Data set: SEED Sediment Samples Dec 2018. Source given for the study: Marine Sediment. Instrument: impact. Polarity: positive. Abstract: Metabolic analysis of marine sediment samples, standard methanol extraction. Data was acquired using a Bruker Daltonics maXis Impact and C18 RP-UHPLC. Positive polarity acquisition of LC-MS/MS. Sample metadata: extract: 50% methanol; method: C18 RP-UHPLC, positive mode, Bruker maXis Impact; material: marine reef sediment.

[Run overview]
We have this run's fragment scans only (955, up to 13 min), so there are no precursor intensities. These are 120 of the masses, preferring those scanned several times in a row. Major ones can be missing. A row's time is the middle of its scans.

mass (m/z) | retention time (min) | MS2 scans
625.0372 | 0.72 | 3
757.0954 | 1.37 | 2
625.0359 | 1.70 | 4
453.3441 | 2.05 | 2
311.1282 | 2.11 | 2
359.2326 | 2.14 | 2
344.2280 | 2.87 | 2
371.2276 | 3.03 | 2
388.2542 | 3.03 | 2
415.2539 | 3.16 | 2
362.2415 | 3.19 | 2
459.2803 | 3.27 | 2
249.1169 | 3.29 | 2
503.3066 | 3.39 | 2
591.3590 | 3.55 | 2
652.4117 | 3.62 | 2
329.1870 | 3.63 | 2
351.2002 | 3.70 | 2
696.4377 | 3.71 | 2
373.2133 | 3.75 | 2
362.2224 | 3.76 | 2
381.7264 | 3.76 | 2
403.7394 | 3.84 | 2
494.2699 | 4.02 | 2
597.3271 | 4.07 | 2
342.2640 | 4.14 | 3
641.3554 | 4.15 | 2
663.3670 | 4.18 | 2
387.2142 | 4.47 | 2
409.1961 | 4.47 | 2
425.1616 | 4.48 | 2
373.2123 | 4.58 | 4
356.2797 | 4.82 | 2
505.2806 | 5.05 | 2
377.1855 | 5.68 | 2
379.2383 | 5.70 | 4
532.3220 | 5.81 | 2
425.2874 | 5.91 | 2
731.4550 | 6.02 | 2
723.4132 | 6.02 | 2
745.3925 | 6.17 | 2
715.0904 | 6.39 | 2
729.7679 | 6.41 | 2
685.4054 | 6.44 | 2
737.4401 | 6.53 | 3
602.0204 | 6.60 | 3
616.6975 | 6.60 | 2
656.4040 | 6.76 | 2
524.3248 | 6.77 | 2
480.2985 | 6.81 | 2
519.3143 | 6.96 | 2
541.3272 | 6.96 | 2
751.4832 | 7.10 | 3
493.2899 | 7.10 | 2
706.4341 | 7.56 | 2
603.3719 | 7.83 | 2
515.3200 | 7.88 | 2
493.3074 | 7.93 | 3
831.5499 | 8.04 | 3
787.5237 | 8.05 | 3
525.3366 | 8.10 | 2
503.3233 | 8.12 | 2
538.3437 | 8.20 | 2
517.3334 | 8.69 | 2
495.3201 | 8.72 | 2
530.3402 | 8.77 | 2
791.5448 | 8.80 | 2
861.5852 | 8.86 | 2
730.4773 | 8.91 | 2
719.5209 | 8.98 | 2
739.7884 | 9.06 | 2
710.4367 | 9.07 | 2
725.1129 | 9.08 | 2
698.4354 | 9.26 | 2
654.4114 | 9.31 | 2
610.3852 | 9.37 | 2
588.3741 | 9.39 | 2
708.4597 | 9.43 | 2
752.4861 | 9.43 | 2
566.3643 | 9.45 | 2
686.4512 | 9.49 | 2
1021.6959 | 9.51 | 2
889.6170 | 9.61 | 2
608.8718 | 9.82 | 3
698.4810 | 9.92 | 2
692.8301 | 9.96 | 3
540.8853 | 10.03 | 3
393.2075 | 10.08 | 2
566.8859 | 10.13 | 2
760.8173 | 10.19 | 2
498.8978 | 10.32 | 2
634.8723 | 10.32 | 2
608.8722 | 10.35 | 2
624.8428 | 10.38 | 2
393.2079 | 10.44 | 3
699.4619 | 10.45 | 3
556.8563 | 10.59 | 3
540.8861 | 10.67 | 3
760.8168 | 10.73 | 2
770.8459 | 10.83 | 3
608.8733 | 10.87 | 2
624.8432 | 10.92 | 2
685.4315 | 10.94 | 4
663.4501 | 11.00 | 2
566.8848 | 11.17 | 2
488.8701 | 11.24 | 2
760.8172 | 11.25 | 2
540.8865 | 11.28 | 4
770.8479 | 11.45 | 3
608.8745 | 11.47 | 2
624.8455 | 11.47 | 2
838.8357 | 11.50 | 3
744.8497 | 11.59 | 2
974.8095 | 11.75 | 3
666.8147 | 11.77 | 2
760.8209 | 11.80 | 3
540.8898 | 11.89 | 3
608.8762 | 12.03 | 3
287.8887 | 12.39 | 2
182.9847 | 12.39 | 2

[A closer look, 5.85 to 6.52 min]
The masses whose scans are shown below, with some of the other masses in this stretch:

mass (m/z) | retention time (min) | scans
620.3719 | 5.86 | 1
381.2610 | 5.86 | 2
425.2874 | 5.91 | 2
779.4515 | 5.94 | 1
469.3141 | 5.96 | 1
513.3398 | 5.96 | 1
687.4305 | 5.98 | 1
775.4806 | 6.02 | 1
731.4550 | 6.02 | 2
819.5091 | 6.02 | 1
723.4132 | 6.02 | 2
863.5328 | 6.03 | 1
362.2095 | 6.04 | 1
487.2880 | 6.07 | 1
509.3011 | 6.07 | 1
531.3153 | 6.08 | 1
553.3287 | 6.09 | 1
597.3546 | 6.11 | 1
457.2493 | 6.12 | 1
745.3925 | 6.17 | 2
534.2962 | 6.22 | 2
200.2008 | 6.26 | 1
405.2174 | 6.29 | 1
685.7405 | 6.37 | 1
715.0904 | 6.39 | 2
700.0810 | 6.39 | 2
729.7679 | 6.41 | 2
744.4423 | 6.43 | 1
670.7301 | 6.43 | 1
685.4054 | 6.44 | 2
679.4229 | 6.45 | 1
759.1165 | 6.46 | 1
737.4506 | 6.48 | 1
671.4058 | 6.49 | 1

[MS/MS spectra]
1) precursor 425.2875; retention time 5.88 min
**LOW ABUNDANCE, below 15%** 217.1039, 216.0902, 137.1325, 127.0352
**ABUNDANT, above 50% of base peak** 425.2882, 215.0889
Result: C22H42NaO6+; most likely C22H42O6 as [M+Na]+. No structure assigned.
Fragment ions:
137.1325 C10H17+
215.0889 C8H16NaO5+
217.1039 C8H18NaO5+
425.2882 C22H42NaO6+ precursor

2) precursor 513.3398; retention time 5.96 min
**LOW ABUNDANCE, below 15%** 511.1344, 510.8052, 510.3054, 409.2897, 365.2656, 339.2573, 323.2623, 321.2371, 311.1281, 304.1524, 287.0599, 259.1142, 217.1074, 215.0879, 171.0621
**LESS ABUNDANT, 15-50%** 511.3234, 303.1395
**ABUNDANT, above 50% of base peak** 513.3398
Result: Best ion formula, uncertain: C26H50NaO8+. This scan alone may not settle the call.

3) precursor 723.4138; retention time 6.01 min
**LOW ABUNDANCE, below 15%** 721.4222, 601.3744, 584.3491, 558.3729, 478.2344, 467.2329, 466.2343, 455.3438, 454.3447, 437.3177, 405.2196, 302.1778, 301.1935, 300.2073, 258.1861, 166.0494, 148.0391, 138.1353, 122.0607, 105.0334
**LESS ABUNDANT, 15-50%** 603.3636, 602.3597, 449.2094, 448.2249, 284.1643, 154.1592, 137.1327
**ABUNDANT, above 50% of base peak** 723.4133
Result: C43H55N4O6+; most likely C43H54N4O6 as [M+H]+. No structure assigned.
Fragment ions:
105.0334 C7H5O+
122.0607 C7H8NO+
137.1327 C10H17+
148.0391 C8H6NO2+
154.1592 C10H20N+
166.0494 C8H8NO3+
258.1861 C17H24NO+
284.1643 C18H22NO2+
300.2073 C18H26N3O+
302.1778 C21H22N2+•
437.3177 C28H41N2O2+
454.3447 C30H46O3+•
466.2343 C26H32N3O5+
467.2329 C30H31N2O3+
478.2344 C27H32N3O5+
558.3729 C40H48NO+
584.3491 C36H46N3O4+
601.3744 C36H49N4O4+
602.3597 C36H48N3O5+
723.4133 C43H55N4O6+ precursor

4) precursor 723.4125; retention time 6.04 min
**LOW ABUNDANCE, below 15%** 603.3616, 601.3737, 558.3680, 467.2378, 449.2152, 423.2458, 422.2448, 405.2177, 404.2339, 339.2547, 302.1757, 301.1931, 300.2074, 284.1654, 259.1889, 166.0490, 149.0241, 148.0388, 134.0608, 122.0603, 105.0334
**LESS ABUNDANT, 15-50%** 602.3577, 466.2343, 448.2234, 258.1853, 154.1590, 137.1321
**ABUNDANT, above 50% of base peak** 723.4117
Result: C43H55N4O6+; most likely C43H54N4O6 as [M+H]+. No structure assigned.
Fragment ions:
105.0334 C7H5O+
122.0603 C7H8NO+
134.0608 C8H8NO+
137.1321 C10H17+
148.0388 C8H6NO2+
149.0241 C8H5O3+
154.1590 C10H20N+
166.0490 C8H8NO3+
258.1853 C17H24NO+
284.1654 C18H22NO2+
300.2074 C18H26N3O+
302.1757 C18H24NO3+
339.2547 C21H31N4+
404.2339 C25H30N3O2+
405.2177 C25H29N2O3+
448.2234 C26H30N3O4+
466.2343 C26H32N3O5+
558.3680 C35H48N3O3+
601.3737 C36H49N4O4+
602.3577 C36H48N3O5+
723.4117 C43H55N4O6+ precursor

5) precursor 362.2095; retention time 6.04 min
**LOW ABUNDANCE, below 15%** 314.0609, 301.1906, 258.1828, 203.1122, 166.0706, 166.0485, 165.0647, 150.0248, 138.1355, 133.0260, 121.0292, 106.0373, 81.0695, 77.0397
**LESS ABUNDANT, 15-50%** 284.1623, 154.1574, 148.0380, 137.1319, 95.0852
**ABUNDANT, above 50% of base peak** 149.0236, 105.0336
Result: Precursor loses C6H6 to 284.1623. Low-mass fragments fit 137.1319 C10H17+, 95.0852 C7H11+, 81.0695 C6H9+. Ranked ion formulas (unconfirmed): C17H33NO5P+ 0.45. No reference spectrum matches.

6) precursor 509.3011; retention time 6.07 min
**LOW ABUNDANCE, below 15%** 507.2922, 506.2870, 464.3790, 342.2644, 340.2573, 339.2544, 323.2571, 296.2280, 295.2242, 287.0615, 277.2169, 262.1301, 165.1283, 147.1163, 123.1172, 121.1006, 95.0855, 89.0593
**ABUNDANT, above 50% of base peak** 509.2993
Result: Low-mass fragments fit 147.1163 C11H15+, 123.1172 C9H15+, 121.1006 C9H13+, 95.0855 C7H11+, 89.0593 C4H9O2+. Commonly read as 89.0593 (polyethylene glycol unit), though other structures fit. No formula scored well. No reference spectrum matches.

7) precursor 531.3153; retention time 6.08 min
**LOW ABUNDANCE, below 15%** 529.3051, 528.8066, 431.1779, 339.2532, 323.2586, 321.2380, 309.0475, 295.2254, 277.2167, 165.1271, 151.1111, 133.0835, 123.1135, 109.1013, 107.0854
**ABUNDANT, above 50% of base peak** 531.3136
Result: Low-mass fragments fit 165.1271 C11H17O+, 109.1013 C8H13+, 107.0854 C8H11+. No formula scored well. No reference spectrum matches.

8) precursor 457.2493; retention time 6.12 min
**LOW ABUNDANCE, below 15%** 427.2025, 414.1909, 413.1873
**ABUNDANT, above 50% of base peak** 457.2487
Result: Composition C29H33N2O3+; not identified further.
Ranked candidates:
26% CCN(CC)c1ccc2c(-c3ccccc3C(=O)OC)c3ccc(=[N+](CC)CC)cc-3oc2c1 as [M]+
4% CCN(CC)c1ccc2c(c1)Oc1cc(N(CC)CC)ccc1C21OC(=O)c2cc(C)ccc21 as [M+H]+
70% none of these
Fragment ions:
413.1873 C26H25N2O3+ (loss of C3H8)
427.2025 C27H27N2O3+ (loss of C2H6)
457.2487 C29H33N2O3+ precursor

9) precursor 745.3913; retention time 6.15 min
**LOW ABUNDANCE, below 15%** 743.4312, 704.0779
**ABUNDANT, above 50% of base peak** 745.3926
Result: Best ion formula, uncertain: C43H54N4NaO6+. This ion alone may not settle the call.

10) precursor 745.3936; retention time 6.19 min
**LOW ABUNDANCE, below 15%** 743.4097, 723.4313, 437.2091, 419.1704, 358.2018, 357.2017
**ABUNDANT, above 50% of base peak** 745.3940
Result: C43H54N4NaO6+; most likely C43H54N4O6 as [M+Na]+. No structure assigned. This ion alone may not settle the call.
Fragment ions:
357.2017 C17H29N2O6+
358.2018 C21H28NO4+
437.2091 C28H30NaO3+
745.3940 C43H54N4NaO6+ precursor

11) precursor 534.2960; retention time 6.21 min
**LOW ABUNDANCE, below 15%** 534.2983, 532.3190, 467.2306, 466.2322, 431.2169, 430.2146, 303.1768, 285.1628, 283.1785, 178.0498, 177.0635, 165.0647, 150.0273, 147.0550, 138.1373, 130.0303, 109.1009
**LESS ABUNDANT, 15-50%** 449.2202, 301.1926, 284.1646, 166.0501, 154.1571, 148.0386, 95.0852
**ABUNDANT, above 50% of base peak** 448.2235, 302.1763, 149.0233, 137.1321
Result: Precursor loses C5H8 to 466.2322. Low-mass fragments fit 137.1321 C10H17+, 109.1009 C8H13+, 95.0852 C7H11+. No formula scored well. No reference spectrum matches.

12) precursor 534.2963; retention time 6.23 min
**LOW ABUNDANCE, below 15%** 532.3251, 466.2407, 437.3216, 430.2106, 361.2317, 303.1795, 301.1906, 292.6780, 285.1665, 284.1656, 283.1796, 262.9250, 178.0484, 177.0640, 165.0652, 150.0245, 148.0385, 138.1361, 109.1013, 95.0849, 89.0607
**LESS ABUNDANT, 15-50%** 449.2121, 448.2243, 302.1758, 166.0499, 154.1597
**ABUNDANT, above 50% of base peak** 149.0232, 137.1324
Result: Low-mass fragments fit 137.1324 C10H17+, 109.1013 C8H13+, 95.0849 C7H11+. No formula scored well. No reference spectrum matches.

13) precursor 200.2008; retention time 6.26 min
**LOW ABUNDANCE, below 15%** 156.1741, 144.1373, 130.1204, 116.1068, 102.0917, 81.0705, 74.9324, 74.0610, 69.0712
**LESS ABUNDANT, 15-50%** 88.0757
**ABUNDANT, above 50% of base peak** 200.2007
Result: [M+H]+ of C12H25NO; probably Dodecanamide, CCCCCCCCCCCC(N)=O or a near isomer.
Fragment ions:
74.0610 C3H8NO+
81.0705 C6H9+
88.0757 C4H10NO+
102.0917 C5H12NO+ (loss of C7H14)
116.1068 C6H14NO+ (loss of C6H12)
156.1741 C10H22N+ (loss of C2H4O)
200.2007 C12H26NO+ precursor

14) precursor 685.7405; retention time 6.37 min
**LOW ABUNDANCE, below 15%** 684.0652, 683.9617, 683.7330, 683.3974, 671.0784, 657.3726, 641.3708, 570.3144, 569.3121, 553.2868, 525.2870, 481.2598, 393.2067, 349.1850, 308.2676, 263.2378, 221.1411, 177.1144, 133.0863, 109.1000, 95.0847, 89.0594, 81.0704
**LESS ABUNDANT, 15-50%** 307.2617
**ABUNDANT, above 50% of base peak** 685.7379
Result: Low-mass fragments fit 133.0863 C6H13O3+, 89.0594 C4H9O2+, 81.0704 C6H9+. Commonly read as 133.0863 (polyethylene glycol unit), 89.0594 (polyethylene glycol unit), though other structures fit. No formula scored well. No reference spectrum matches.

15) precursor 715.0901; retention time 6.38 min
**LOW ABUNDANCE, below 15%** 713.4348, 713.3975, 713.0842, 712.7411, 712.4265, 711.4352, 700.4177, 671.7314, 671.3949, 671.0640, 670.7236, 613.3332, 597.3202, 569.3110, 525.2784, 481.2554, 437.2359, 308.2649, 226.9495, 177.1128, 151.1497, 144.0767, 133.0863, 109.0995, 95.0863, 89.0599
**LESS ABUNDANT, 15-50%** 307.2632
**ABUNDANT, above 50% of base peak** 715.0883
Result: Low-mass fragments fit 144.0767 C5H10N3O2+, 133.0863 C6H13O3+, 89.0599 C4H9O2+. Commonly read as 133.0863 (polyethylene glycol unit), 89.0599 (polyethylene glycol unit), though other structures fit. No formula scored well. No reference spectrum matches.

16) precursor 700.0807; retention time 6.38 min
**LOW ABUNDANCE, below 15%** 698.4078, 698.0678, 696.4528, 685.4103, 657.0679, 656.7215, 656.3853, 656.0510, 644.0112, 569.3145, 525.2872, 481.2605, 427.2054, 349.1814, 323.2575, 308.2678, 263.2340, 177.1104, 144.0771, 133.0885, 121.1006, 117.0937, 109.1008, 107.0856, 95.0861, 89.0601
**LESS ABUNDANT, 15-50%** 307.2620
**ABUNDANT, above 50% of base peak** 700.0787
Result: Low-mass fragments fit 121.1006 C9H13+, 109.1008 C8H13+, 107.0856 C8H11+, 95.0861 C7H11+, 89.0601 C4H9O2+. Commonly read as 89.0601 (polyethylene glycol unit), though other structures fit. No formula scored well. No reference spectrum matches.

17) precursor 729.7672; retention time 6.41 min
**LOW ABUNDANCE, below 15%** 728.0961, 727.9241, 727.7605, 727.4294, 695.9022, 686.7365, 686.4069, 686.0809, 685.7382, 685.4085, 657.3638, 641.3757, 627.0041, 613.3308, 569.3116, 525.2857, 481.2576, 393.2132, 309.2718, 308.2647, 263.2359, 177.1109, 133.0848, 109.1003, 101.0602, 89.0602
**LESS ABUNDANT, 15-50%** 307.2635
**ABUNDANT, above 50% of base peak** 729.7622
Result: Low-mass fragments fit 101.0602 C5H9O2+, 89.0602 C4H9O2+. Commonly read as 89.0602 (polyethylene glycol unit), though other structures fit. No formula scored well. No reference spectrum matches.

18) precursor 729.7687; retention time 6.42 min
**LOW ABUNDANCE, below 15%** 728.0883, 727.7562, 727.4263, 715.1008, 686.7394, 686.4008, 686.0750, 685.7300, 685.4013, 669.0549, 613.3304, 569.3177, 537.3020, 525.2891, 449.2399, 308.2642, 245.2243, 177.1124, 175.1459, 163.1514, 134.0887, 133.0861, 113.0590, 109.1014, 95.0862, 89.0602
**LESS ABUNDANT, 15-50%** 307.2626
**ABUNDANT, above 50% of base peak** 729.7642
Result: Low-mass fragments fit 133.0861 C6H13O3+, 109.1014 C8H13+, 89.0602 C4H9O2+. Commonly read as 133.0861 (polyethylene glycol unit), 89.0602 (polyethylene glycol unit), though other structures fit. No formula scored well. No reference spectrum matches.

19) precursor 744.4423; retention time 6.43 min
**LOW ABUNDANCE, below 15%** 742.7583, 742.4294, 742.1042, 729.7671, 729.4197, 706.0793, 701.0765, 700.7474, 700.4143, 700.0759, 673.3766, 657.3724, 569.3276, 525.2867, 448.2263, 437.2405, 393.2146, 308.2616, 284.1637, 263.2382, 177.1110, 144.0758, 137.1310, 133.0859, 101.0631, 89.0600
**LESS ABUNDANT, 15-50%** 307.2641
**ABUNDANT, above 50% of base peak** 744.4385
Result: Low-mass fragments fit 133.0859 C6H13O3+, 89.0600 C4H9O2+. Commonly read as 133.0859 (polyethylene glycol unit), 89.0600 (polyethylene glycol unit), though other structures fit. No formula scored well. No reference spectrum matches.

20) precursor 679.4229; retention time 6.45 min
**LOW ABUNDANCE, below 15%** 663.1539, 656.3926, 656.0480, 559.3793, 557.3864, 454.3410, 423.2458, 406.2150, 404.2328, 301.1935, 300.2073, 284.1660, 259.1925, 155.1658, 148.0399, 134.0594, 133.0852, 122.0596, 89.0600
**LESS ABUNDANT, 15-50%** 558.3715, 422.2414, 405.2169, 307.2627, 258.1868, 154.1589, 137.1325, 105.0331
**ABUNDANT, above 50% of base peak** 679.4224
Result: C42H55N4O4+; most likely C42H54N4O4 as [M+H]+. No structure assigned.
Fragment ions:
105.0331 C7H5O+
122.0596 C7H8NO+
134.0594 C8H8NO+
137.1325 C10H17+
148.0399 C8H6NO2+
154.1589 C10H20N+
300.2073 C18H26N3O+
307.2627 C20H35O2+
404.2328 C25H30N3O2+
405.2169 C25H29N2O3+
454.3410 C28H44N3O2+
679.4224 C42H55N4O4+ precursor

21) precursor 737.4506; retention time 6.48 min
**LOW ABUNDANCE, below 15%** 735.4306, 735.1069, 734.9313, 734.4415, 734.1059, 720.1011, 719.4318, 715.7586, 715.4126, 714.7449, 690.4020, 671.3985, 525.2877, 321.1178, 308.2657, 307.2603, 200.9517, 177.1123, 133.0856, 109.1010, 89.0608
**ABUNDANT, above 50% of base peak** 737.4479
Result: Low-mass fragments fit 133.0856 C6H13O3+, 109.1010 C8H13+. Commonly read as 133.0856 (polyethylene glycol unit), though other structures fit. No formula scored well. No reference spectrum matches.

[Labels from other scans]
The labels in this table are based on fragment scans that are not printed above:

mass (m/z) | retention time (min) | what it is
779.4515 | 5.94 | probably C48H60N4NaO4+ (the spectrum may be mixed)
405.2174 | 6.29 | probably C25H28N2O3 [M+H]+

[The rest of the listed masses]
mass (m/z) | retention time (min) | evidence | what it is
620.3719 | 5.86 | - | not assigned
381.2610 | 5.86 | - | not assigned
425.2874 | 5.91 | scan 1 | probably C22H42O6 [M+Na]+
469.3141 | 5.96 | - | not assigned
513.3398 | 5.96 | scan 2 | tentatively C26H50NaO8+
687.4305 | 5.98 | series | probably a PEG-type polymer or detergent, in a series 44.026 Da apart in neutral mass
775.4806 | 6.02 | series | probably a PEG-type polymer or detergent, in a series 44.026 Da apart in neutral mass
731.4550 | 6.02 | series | probably a PEG-type polymer or detergent, in a series 44.026 Da apart in neutral mass
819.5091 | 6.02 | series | probably a PEG-type polymer or detergent, in a series 44.026 Da apart in neutral mass
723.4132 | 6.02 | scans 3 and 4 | probably C43H54N4O6 [M+H]+
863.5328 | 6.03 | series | probably a PEG-type polymer or detergent, in a series 44.026 Da apart in neutral mass
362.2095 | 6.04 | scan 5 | not assigned
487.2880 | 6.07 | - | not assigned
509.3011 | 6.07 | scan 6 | not assigned
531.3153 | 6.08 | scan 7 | not assigned
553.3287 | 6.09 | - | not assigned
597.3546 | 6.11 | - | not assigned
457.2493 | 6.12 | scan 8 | C29H33N2O3+
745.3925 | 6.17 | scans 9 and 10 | probably C43H54N4O6 [M+Na]+
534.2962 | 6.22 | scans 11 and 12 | not assigned
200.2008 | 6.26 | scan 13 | likely Dodecanamide or an isomer, C12H25NO [M+H]+, usually a lab contaminant
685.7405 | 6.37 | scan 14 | not assigned
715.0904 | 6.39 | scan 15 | not assigned
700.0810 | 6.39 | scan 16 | not assigned
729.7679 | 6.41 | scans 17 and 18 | not assigned
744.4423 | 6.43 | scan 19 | not assigned
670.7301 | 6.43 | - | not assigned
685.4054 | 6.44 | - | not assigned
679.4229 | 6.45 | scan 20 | probably C42H54N4O4 [M+H]+
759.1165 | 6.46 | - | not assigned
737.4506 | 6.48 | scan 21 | not assigned
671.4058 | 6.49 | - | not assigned